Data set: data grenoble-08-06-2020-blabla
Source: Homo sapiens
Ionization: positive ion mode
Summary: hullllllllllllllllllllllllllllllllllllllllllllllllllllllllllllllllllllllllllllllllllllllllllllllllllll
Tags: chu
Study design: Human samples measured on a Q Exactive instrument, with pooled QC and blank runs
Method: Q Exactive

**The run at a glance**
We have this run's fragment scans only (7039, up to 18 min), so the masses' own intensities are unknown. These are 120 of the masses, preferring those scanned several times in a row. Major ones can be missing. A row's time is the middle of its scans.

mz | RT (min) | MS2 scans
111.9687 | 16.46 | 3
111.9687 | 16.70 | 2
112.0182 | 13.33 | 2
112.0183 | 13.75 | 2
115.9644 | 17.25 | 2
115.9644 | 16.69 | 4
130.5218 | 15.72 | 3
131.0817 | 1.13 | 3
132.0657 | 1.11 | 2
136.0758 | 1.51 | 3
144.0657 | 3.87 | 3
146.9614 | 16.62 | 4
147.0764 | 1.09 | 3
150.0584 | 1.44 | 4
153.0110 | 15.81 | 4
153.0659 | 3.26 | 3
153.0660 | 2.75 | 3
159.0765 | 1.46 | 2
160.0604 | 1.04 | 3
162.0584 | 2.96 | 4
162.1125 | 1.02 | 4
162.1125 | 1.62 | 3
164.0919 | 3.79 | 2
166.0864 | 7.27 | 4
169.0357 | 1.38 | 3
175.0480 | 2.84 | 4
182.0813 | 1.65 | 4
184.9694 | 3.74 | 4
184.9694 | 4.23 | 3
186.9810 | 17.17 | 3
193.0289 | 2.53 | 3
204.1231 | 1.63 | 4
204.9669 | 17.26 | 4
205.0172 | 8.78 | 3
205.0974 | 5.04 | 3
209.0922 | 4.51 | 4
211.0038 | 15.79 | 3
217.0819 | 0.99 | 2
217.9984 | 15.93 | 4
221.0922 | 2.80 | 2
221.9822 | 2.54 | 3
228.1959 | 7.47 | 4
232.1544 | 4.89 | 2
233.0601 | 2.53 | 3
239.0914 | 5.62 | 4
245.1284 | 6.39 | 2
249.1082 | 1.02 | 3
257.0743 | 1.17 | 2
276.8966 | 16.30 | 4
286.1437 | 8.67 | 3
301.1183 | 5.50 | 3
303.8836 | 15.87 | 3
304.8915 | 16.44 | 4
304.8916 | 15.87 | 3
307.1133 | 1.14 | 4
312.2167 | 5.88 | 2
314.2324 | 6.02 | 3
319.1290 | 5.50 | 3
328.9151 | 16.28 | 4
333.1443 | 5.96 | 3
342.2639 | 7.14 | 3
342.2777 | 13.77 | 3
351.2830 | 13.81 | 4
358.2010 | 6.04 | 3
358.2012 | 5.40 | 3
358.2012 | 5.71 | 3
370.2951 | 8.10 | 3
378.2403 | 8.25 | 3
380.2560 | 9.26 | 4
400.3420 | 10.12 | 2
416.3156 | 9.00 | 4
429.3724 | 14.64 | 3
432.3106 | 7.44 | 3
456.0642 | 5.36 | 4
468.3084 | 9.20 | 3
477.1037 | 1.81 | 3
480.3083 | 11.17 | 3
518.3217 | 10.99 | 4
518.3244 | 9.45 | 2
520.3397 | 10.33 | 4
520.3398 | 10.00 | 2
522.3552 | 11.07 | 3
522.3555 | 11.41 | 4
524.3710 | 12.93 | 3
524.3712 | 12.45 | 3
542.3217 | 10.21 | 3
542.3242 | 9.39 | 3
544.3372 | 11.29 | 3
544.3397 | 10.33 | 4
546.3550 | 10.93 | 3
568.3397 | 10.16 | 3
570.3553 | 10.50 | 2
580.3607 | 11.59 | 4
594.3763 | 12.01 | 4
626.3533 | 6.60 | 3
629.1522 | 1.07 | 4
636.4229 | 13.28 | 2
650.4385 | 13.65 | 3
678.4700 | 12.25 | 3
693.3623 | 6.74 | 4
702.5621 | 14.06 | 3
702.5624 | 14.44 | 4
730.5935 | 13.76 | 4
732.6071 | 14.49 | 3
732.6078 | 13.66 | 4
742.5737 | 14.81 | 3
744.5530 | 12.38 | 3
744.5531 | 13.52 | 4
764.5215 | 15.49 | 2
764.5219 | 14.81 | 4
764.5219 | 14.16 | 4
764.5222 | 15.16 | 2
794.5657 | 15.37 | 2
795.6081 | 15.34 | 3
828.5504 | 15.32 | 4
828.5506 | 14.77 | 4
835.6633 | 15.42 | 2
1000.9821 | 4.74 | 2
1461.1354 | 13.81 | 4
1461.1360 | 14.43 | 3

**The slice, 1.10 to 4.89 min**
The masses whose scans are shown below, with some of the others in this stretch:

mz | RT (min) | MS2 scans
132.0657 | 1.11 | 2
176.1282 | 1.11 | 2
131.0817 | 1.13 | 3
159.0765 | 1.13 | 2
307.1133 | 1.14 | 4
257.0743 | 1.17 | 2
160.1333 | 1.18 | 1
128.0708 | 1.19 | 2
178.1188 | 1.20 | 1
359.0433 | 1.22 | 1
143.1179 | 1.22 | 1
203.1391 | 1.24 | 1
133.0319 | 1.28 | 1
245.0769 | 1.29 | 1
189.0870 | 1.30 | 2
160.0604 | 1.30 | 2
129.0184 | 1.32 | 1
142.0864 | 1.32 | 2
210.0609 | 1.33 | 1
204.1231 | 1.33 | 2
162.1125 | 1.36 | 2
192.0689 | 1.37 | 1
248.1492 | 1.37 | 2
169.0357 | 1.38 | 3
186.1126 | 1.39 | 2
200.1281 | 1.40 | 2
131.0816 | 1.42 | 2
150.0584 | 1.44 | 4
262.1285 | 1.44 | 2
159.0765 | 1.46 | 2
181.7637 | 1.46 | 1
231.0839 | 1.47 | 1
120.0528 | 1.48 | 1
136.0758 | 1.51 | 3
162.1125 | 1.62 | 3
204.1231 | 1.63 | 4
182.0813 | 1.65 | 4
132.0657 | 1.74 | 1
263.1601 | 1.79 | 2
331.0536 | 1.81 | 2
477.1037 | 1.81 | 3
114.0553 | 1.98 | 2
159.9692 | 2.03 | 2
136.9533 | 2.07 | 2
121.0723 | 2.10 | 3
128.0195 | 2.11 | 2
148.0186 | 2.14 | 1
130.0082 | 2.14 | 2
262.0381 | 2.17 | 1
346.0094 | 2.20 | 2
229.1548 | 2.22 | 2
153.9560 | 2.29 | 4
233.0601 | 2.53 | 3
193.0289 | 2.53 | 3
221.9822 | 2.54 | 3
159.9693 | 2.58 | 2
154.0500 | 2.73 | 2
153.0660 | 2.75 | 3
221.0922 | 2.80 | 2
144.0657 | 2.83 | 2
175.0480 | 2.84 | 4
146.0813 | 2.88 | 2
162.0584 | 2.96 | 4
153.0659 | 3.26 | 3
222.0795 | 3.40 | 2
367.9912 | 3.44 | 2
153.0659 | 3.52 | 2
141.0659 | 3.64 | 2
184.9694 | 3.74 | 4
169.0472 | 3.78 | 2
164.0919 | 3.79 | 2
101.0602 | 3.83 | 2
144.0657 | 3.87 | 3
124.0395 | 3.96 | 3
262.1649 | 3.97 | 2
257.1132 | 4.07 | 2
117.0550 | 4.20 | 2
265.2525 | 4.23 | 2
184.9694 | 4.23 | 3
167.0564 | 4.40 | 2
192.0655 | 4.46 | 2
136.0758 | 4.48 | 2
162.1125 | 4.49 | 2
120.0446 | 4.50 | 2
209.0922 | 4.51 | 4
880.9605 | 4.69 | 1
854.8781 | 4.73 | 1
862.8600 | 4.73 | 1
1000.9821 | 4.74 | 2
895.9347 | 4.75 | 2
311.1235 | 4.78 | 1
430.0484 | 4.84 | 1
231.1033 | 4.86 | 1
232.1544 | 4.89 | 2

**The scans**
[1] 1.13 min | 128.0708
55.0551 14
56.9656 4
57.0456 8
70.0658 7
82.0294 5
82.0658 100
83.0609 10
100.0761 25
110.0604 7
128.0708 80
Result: The ion is C6H10NO2+. Confidence 1.00. Class: Carboxylic acids and derivatives.
Peak assignments: 128.0708 = C6H10NO2+ precursor; 110.0604 = C6H8NO+ (H2O lost); 100.0761 = C5H10NO+ (CO lost); 82.0658 = C5H8N+ (CH2O2 lost); 82.0294 = C4H4NO+ (C2H6O lost); 70.0658 = C4H8N+ (C2H2O2 lost); 55.0551 = C4H7+ (C2H3NO2 lost)

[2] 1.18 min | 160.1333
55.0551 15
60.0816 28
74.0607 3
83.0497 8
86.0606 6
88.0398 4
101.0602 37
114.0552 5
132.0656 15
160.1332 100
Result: The ion is C8H18NO2+. Confidence 1.00.
Peak assignments: 160.1332 = C8H18NO2+ precursor; 101.0602 = C5H9O2+ (C3H9N lost); 88.0398 = C3H6NO2+ (C5H12 lost); 86.0606 = C4H8NO+ (C4H10O lost); 83.0497 = C5H7O+; 74.0607 = C3H8NO+ (C5H10O lost); 60.0816 = C3H10N+; 55.0551 = C4H7+

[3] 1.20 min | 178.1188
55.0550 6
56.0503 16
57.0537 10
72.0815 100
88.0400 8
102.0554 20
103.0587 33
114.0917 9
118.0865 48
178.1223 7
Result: The ion is C6H16N3O3+. Confidence 0.97. Class: Carboxylic acids and derivatives.
Peak assignments: 118.0865 = C5H12NO2+ (CH4N2O lost); 102.0554 = C4H8NO2+ (C2H8N2O lost); 88.0400 = C3H6NO2+ (C3H10N2O lost); 72.0815 = C4H10N+; 56.0503 = C3H6N+; 55.0550 = C4H7+
Possible structures for C6H12N2O3 [M+NH4]+ (probability): 38% N-carbamoyl-valine, CC(C)C(NC(N)=O)C(=O)O; 62% not listed

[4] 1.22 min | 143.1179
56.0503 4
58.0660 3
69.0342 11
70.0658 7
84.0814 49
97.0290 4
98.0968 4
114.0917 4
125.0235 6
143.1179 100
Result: The ion is C7H15N2O+. Confidence 1.00.
Peak assignments: 143.1179 = C7H15N2O+ precursor; 114.0917 = C6H12NO+ (CH3N lost); 98.0968 = C6H12N+ (CH3NO lost); 84.0814 = C5H10N+ (C2H5NO lost); 70.0658 = C4H8N+ (C3H7NO lost); 69.0342 = C4H5O+ (C3H10N2 lost); 58.0660 = C3H8N+ (C4H7NO lost); 56.0503 = C3H6N+ (C4H9NO lost)

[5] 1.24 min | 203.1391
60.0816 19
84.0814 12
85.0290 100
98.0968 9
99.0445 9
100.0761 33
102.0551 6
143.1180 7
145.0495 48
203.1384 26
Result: The ion is C9H19N2O3+. Confidence 1.00.
Peak assignments: 203.1384 = C9H19N2O3+ precursor; 143.1180 = C7H15N2O+ (C2H4O2 lost); 102.0551 = C4H8NO2+; 100.0761 = C5H10NO+; 99.0445 = C5H7O2+; 98.0968 = C6H12N+; 85.0290 = C4H5O2+; 84.0814 = C5H10N+; 60.0816 = C3H10N+
Possible structures for C9H19N2O3 [M]+ (probability): 7% 3-acetamido-4-(trimethylazaniumyl)butanoate, CC(=O)NC(CC(=O)O)C[N+](C)(C)C; 4% (2-acetyloxy-4-amino-4-oxobutyl)-trimethylazanium, CC(=O)OC(CC(N)=O)C[N+](C)(C)C; 89% not listed

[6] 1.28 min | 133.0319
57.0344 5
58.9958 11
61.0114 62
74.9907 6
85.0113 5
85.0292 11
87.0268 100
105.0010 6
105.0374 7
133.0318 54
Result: Likely formula C5H8O2S ([M+H]+, ion C5H9O2S+). Confidence 0.93. Class: Lactones.
Peak assignments: 133.0318 = C5H9O2S+ precursor; 105.0374 = C4H9OS+ (CO lost); 105.0010 = C3H5O2S+ (C2H4 lost); 87.0268 = C4H7S+ (CH2O2 lost); 85.0292 = C4H5O2+ (CH4S lost); 85.0113 = C4H5S+ (CH4O2 lost); 74.9907 = C2H3OS+ (C3H6O lost); 61.0114 = C2H5S+ (C3H4O2 lost); 58.9958 = C2H3S+ (C3H6O2 lost); 57.0344 = C3H5O+ (C2H4OS lost)
Possible structures for C5H8O2S [M+H]+ (probability): 42% 3-methylsulfanyloxolan-2-one, CSC1CCOC1=O; 58% not listed

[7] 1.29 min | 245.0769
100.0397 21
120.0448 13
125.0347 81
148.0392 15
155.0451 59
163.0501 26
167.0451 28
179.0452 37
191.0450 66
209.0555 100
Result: Putatively Pseudouridine (C9H12N2O6, [M+H]+): OCC1OC(c2cnc(O)nc2O)C(O)C1O. Compound class: Nucleoside and nucleotide analogues.
Peak assignments: 209.0555 = C9H9N2O4+ (2 H2O lost); 191.0450 = C9H7N2O3+ (3 H2O lost); 179.0452 = C8H7N2O3+; 167.0451 = C7H7N2O3+ (C2H6O3 lost); 163.0501 = C8H7N2O2+; 155.0451 = C6H7N2O3+ (C3H6O3 lost); 148.0392 = C8H6NO2+; 125.0347 = C5H5N2O2+; 120.0448 = C7H6NO+; 100.0397 = C4H6NO2+

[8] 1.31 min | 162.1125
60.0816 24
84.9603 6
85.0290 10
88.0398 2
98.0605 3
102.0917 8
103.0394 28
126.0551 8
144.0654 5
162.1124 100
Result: The ion is C7H16NO3+. Confidence 1.00. Class: Organonitrogen compounds.
Peak assignments: 162.1124 = C7H16NO3+ precursor; 103.0394 = C4H7O3+ (C3H9N lost); 102.0917 = C5H12NO+ (C2H4O2 lost); 98.0605 = C5H8NO+; 88.0398 = C3H6NO2+ (C4H10O lost); 85.0290 = C4H5O2+; 60.0816 = C3H10N+

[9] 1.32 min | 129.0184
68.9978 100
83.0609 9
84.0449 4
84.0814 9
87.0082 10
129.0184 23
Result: The ion is C5H5O4+. Another ion of the same compound would help confirm this. Confidence 0.94.
Peak assignments: 129.0184 = C5H5O4+ precursor; 87.0082 = C3H3O3+ (C2H2O lost); 68.9978 = C3HO2+ (C2H4O2 lost)

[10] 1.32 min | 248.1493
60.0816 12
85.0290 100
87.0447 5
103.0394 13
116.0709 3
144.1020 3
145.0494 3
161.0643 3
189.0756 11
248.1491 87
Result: Lipid CAR 4:0;O (C11H21NO5, [M+H]+), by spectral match. The places of the oxygens and of any double bond are not determined. (acylcarnitine).
Peak assignments: 248.1491 = C11H22NO5+ precursor; 189.0756 = C8H13O5+ (C3H9N lost); 144.1020 = C7H14NO2+; 103.0394 = C4H7O3+; 85.0290 = C4H5O2+; 60.0816 = C3H10N+

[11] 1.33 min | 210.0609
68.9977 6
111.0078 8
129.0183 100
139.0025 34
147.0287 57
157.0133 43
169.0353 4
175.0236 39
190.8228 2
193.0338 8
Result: Citric acid, C6H8O7, [M+NH4]+, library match (level 2). SMILES O=C(O)CC(O)(CC(=O)O)C(=O)O. Class: Organic acids and derivatives > Carboxylic acids and derivatives.
Peak assignments: 175.0236 = C6H7O6+ (H2O + NH3 lost); 157.0133 = C6H5O5+ (2 H2O + NH3 lost); 147.0287 = C5H7O5+ (CH5NO2 lost); 129.0183 = C5H5O4+; 111.0078 = C5H3O3+; 68.9977 = C3HO2+

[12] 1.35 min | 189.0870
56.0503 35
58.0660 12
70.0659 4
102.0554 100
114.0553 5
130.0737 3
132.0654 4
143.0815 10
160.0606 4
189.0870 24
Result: The ion is C7H13N2O4+. Confidence 1.00. Class: Carboxylic acids and derivatives. Possibly formed in the source.
Peak assignments: 189.0870 = C7H13N2O4+ precursor; 160.0606 = C6H10NO4+ (CH3N lost); 143.0815 = C6H11N2O2+ (CH2O2 lost); 114.0553 = C5H8NO2+ (C2H5NO2 lost); 102.0554 = C4H8NO2+ (C3H5NO2 lost); 70.0659 = C4H8N+; 58.0660 = C3H8N+; 56.0503 = C3H6N+

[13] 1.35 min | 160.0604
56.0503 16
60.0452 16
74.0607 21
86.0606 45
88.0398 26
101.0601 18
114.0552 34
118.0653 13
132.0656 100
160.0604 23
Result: The ion is C6H10NO4+. Confidence 0.99. Class: Carboxylic acids and derivatives. Possibly formed in the source.
Peak assignments: 160.0604 = C6H10NO4+ precursor; 132.0656 = C5H10NO3+ (CO lost); 114.0552 = C5H8NO2+ (CH2O2 lost); 101.0601 = C5H9O2+ (CHNO2 lost); 88.0398 = C3H6NO2+ (C3H4O2 lost); 86.0606 = C4H8NO+ (C2H2O3 lost); 74.0607 = C3H8NO+ (C3H2O3 lost); 60.0452 = C2H6NO+; 56.0503 = C3H6N+

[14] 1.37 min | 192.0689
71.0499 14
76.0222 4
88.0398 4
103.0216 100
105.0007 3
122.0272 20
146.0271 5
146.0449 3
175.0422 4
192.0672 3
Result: Likely formula C7H13NO3S ([M+H]+, ion C7H14NO3S+). Confidence 1.00. Class: Carboxylic acids and derivatives.
Peak assignments: 175.0422 = C7H11O3S+ (NH3 lost); 146.0271 = C5H8NO2S+ (C2H6O lost); 122.0272 = C3H8NO2S+ (C4H6O lost); 103.0216 = C4H7OS+ (C3H7NO2 lost); 88.0398 = C3H6NO2+; 71.0499 = C4H7O+
Possible structures for C7H13NO3S [M+H]+ (probability): 18% CC(=O)CCSCC(N)C(=O)O (in silico); 6% 2-(4-hydroxybut-2-enylamino)-3-sulfanylpropanoic acid, O=C(O)C(CS)NCC=CCO; 4% 2-amino-3-(4-oxobutan-2-ylsulfanyl)propanoic acid, CC(CC=O)SCC(N)C(=O)O; 72% not listed

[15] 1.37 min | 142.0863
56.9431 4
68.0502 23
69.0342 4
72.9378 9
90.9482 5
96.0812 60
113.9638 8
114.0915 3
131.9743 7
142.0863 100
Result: The ion is C7H12NO2+. Confidence 1.00. Class: Carboxylic acids and derivatives. Possibly formed in the source.
Peak assignments: 142.0863 = C7H12NO2+ precursor; 114.0915 = C6H12NO+ (CO lost); 96.0812 = C6H10N+ (CH2O2 lost); 69.0342 = C4H5O+ (C3H7NO lost); 68.0502 = C4H6N+ (C3H6O2 lost)

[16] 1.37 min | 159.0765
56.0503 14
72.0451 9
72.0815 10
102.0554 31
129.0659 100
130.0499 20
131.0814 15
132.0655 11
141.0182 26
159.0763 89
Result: Ion formula probably C6H11N2O3+. Confidence 0.51.
Peak assignments: 159.0763 = C6H11N2O3+ precursor; 132.0655 = C5H10NO3+ (HCN lost); 131.0814 = C5H11N2O2+ (CO lost); 130.0499 = C5H8NO3+ (CH3N lost); 129.0659 = C5H9N2O2+ (CH2O lost); 102.0554 = C4H8NO2+ (C2H3NO lost); 72.0815 = C4H10N+ (C2HNO3 lost); 72.0451 = C3H6NO+ (C3H5NO2 lost); 56.0503 = C3H6N+

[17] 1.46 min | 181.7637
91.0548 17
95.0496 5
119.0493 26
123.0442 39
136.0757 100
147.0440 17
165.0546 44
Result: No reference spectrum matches. No confident formula.

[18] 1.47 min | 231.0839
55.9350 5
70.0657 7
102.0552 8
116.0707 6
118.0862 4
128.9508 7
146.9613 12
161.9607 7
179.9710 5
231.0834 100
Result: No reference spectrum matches. No confident formula. By mass alone: 102.0552 C4H8NO2+, 70.0657 C4H8N+. Often a marker: 70.0657 (proline immonium); isomers are possible.

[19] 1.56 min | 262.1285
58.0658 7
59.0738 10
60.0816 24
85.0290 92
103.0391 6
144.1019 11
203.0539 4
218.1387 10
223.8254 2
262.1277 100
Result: CAR 4:1;O2, C11H19NO6, [M+H]+; acylcarnitine by its class-specific fragments.
Peak assignments: 262.1277 = C11H20NO6+ precursor; 218.1387 = C10H20NO4+ (CO2 lost); 144.1019 = C7H14NO2+; 103.0391 = C4H7O3+; 85.0290 = C4H5O2+; 60.0816 = C3H10N+; 58.0658 = C3H8N+

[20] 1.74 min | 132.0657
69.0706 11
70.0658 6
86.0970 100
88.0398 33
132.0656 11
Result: Ion formula probably C5H10NO3+. Possibly formed in the source. Much of the strong signal is not assigned to this ion.

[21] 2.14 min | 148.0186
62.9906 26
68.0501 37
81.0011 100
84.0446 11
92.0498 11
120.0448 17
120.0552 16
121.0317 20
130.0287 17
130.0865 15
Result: Reads as metal adduct ion. Confidence 0.54.

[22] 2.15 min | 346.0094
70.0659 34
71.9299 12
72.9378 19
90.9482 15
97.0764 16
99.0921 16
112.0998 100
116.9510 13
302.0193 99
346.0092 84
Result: Reads as iron adduct ion (FeC10H14N2O8+). Confidence 0.67.

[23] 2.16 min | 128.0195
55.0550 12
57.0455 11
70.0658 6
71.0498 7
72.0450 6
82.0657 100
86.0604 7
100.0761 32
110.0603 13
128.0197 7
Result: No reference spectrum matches. No confident formula.

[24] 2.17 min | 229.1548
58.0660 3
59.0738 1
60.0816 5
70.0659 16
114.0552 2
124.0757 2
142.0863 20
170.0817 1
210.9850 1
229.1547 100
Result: [M]+ of C11H21N2O3, probably Tmap, CC(C(=O)N1CCCC1C(=O)[O-])[N+](C)(C)C. Confidence 0.70. Class: Carboxylic acids and derivatives.
Peak assignments: 229.1547 = C11H21N2O3+ precursor; 170.0817 = C8H12NO3+ (C3H9N lost); 142.0863 = C7H12NO2+ (C4H9NO lost); 124.0757 = C7H10NO+; 114.0552 = C5H8NO2+; 70.0659 = C4H8N+ pyrrolinium (proline/pyrrolidine immonium); 60.0816 = C3H10N+ protonated trimethylamine; 58.0660 = C3H8N+
Possible structures for C11H20N2O3 [M]+ (probability): 70% Tmap, CC(C(=O)N1CCCC1C(=O)[O-])[N+](C)(C)C; 30% not listed

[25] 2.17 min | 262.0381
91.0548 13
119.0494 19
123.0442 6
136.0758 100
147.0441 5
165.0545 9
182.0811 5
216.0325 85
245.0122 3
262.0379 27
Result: [M+H]+ of C9H11NO6S, probably tyrosine O-sulfate, NC(Cc1ccc(OS(=O)(=O)O)cc1)C(=O)O. Confidence 0.77. Class: Carboxylic acids and derivatives.
Peak assignments: 262.0379 = C9H12NO6S+ precursor; 216.0325 = C8H10NO4S+ (CH2O2 lost); 182.0811 = C9H12NO3+ from *Oc1ccc(CC(N)C(=O)O)cc1; 165.0545 = C9H9O3+ (H3NO3S lost); 136.0758 = C8H10NO+ tyrosine immonium; 123.0442 = C7H7O2+; 119.0494 = C8H7O+; 91.0548 = C7H7+ benzyl/tropylium
Possible structures for C9H11NO6S [M+H]+ (probability): 77% tyrosine O-sulfate, NC(Cc1ccc(OS(=O)(=O)O)cc1)C(=O)O; 23% not listed

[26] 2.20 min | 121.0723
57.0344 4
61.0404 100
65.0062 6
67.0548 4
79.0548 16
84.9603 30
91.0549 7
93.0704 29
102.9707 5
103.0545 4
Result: Possibly a dimer of the ion at 61.0404. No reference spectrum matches. No confident formula.

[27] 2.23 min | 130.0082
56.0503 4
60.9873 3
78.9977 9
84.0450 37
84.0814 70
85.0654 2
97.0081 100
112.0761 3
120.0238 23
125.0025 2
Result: Reads as aluminium adduct ion (AlC3H5NO3+). Confidence 0.52.

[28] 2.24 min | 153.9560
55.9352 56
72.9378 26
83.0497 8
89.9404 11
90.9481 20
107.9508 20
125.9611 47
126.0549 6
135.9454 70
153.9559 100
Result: Reads as iron adduct ion (FeC2H5NO2Na+). Confidence 0.97.

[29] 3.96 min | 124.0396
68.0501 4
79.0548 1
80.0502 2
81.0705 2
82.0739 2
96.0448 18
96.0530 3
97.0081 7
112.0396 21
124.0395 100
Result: Ion formula probably C6H6NO2+. This spectrum alone may not be enough to confirm it. Confidence 0.84.
Peak assignments: 124.0395 = C6H6NO2+ precursor; 96.0448 = C5H6NO+ (CO lost); 80.0502 = C5H6N+ (CO2 lost); 68.0501 = C4H6N+ (C2O2 lost)

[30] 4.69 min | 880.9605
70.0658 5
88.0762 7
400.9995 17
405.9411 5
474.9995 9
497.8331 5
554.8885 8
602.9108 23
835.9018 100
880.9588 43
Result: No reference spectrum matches. No confident formula. By mass alone: 88.0762 C4H10NO+, 70.0658 C4H8N+.

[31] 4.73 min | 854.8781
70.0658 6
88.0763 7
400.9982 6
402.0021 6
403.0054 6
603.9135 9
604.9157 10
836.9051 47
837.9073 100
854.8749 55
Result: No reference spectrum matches. No confident formula. By mass alone: 88.0763 C4H10NO+, 70.0658 C4H8N+.

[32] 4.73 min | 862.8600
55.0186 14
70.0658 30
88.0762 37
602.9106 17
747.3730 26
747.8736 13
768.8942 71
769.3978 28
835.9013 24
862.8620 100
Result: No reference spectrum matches. No confident formula. By mass alone: 88.0762 C4H10NO+, 70.0658 C4H8N+. Often a marker: 70.0658 (proline immonium); isomers are possible.

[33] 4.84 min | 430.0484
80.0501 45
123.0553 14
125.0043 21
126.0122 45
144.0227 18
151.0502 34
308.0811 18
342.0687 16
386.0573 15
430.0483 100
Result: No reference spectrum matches. No confident formula. By mass alone: 123.0553 C6H7N2O+, 80.0501 C5H6N+.

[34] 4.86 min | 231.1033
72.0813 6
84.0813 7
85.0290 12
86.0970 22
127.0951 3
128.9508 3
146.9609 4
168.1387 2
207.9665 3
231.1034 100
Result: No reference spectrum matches. No confident formula. By mass alone: 168.1387 C10H18NO+, 85.0290 C4H5O2+.

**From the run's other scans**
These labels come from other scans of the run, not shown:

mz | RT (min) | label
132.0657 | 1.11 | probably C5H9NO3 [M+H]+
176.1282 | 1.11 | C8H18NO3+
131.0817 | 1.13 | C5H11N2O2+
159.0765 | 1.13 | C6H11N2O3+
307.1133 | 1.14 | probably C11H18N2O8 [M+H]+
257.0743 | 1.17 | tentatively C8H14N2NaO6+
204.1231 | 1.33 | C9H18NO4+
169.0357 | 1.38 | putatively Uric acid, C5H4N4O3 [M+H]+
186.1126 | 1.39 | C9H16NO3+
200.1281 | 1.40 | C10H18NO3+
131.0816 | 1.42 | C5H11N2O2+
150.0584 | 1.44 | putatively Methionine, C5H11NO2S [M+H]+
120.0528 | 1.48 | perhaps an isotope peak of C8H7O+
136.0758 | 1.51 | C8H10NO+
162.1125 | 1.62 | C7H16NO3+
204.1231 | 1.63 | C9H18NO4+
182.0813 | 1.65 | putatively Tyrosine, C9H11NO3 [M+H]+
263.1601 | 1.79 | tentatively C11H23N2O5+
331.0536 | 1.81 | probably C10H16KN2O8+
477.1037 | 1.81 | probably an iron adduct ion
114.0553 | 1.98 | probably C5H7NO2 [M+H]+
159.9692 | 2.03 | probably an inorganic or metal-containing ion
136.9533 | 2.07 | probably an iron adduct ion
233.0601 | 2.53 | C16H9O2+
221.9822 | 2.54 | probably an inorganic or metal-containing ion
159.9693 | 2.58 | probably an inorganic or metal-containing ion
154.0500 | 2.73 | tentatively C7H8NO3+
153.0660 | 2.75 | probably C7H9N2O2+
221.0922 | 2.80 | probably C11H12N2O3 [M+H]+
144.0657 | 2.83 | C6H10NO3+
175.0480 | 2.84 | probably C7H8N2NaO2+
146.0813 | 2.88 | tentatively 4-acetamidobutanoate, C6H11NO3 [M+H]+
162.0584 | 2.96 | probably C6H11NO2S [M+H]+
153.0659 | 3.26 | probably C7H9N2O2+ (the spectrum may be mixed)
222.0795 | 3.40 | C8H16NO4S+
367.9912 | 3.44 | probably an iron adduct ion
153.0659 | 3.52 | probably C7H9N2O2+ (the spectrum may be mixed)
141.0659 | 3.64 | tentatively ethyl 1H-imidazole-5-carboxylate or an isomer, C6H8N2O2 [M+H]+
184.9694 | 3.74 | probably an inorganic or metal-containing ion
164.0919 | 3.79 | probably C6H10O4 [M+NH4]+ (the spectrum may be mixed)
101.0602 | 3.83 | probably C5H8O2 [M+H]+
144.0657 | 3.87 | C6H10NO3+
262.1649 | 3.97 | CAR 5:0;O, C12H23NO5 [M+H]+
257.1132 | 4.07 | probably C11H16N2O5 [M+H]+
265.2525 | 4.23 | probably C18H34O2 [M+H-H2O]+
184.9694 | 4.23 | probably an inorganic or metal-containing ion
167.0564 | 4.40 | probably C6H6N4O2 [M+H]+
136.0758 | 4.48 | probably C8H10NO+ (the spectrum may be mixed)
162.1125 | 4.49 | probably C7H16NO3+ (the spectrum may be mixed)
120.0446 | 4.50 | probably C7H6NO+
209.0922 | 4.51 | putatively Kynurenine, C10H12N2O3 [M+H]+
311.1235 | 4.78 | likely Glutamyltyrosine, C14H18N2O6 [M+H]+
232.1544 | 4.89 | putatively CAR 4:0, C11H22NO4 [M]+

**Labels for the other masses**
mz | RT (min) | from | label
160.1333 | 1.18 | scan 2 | C8H18NO2+
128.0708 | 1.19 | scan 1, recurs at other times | C6H10NO2+ (perhaps background, or a peak's tail)
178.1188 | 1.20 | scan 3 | C6H16N3O3+
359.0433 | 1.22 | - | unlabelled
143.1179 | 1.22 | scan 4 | C7H15N2O+
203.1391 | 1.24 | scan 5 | C9H19N2O3+
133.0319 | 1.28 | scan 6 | probably C5H8O2S [M+H]+
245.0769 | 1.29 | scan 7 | putatively Pseudouridine, C9H12N2O6 [M+H]+
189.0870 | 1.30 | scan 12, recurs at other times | C7H13N2O4+ (perhaps background, or a peak's tail)
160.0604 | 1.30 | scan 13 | C6H10NO4+
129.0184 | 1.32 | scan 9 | probably C5H5O4+
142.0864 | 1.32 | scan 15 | C7H12NO2+
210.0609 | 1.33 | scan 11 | putatively Citric acid, C6H8O7 [M+NH4]+
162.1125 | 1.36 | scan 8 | C7H16NO3+
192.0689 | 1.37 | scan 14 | probably C7H13NO3S [M+H]+
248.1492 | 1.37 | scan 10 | putatively CAR 4:0;O, C11H21NO5 [M+H]+
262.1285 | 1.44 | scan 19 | CAR 4:1;O2, C11H19NO6 [M+H]+
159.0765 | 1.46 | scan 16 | tentatively C6H11N2O3+
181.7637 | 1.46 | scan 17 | unlabelled
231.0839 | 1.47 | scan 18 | unlabelled
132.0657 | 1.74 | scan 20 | tentatively C5H10NO3+ (the spectrum may be mixed)
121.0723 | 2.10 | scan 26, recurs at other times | unlabelled (perhaps background, or a peak's tail)
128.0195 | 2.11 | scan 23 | unlabelled
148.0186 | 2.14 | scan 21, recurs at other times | probably a metal adduct ion (perhaps background, or a peak's tail)
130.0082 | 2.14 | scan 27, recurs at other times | probably an aluminium adduct ion (perhaps background, or a peak's tail)
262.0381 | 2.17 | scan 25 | likely tyrosine O-sulfate, C9H11NO6S [M+H]+
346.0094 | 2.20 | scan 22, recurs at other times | probably an iron adduct ion (perhaps background, or a peak's tail)
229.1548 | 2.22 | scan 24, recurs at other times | likely Tmap, C11H21N2O3 [M]+ (perhaps background, or a peak's tail)
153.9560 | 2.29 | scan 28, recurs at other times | probably an iron adduct ion (perhaps background, or a peak's tail)
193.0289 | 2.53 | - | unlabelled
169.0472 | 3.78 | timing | probably [M+Na]+ of the molecule that gives 164.0919 (C6H10O4)
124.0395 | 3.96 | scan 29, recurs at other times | tentatively C6H6NO2+ (perhaps background, or a peak's tail)
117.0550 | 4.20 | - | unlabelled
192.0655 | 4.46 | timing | probably [M+H-NH3]+ of the molecule that gives 209.0922 (putatively Kynurenine)
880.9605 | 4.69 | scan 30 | unlabelled
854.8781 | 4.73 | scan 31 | unlabelled
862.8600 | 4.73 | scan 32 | unlabelled
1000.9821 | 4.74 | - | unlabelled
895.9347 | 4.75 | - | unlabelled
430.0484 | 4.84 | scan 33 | unlabelled
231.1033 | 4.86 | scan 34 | unlabelled

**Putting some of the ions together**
- At 3.79 min, 2 masses probably come from one molecule, C6H10O4: 164.0919 [M+NH4]+ and 169.0472 [M+Na]+.
- At 4.51 min, 2 masses probably come from one molecule, putatively Kynurenine (C10H12N2O3): 209.0922 [M+H]+ and 192.0655 [M+H-NH3]+.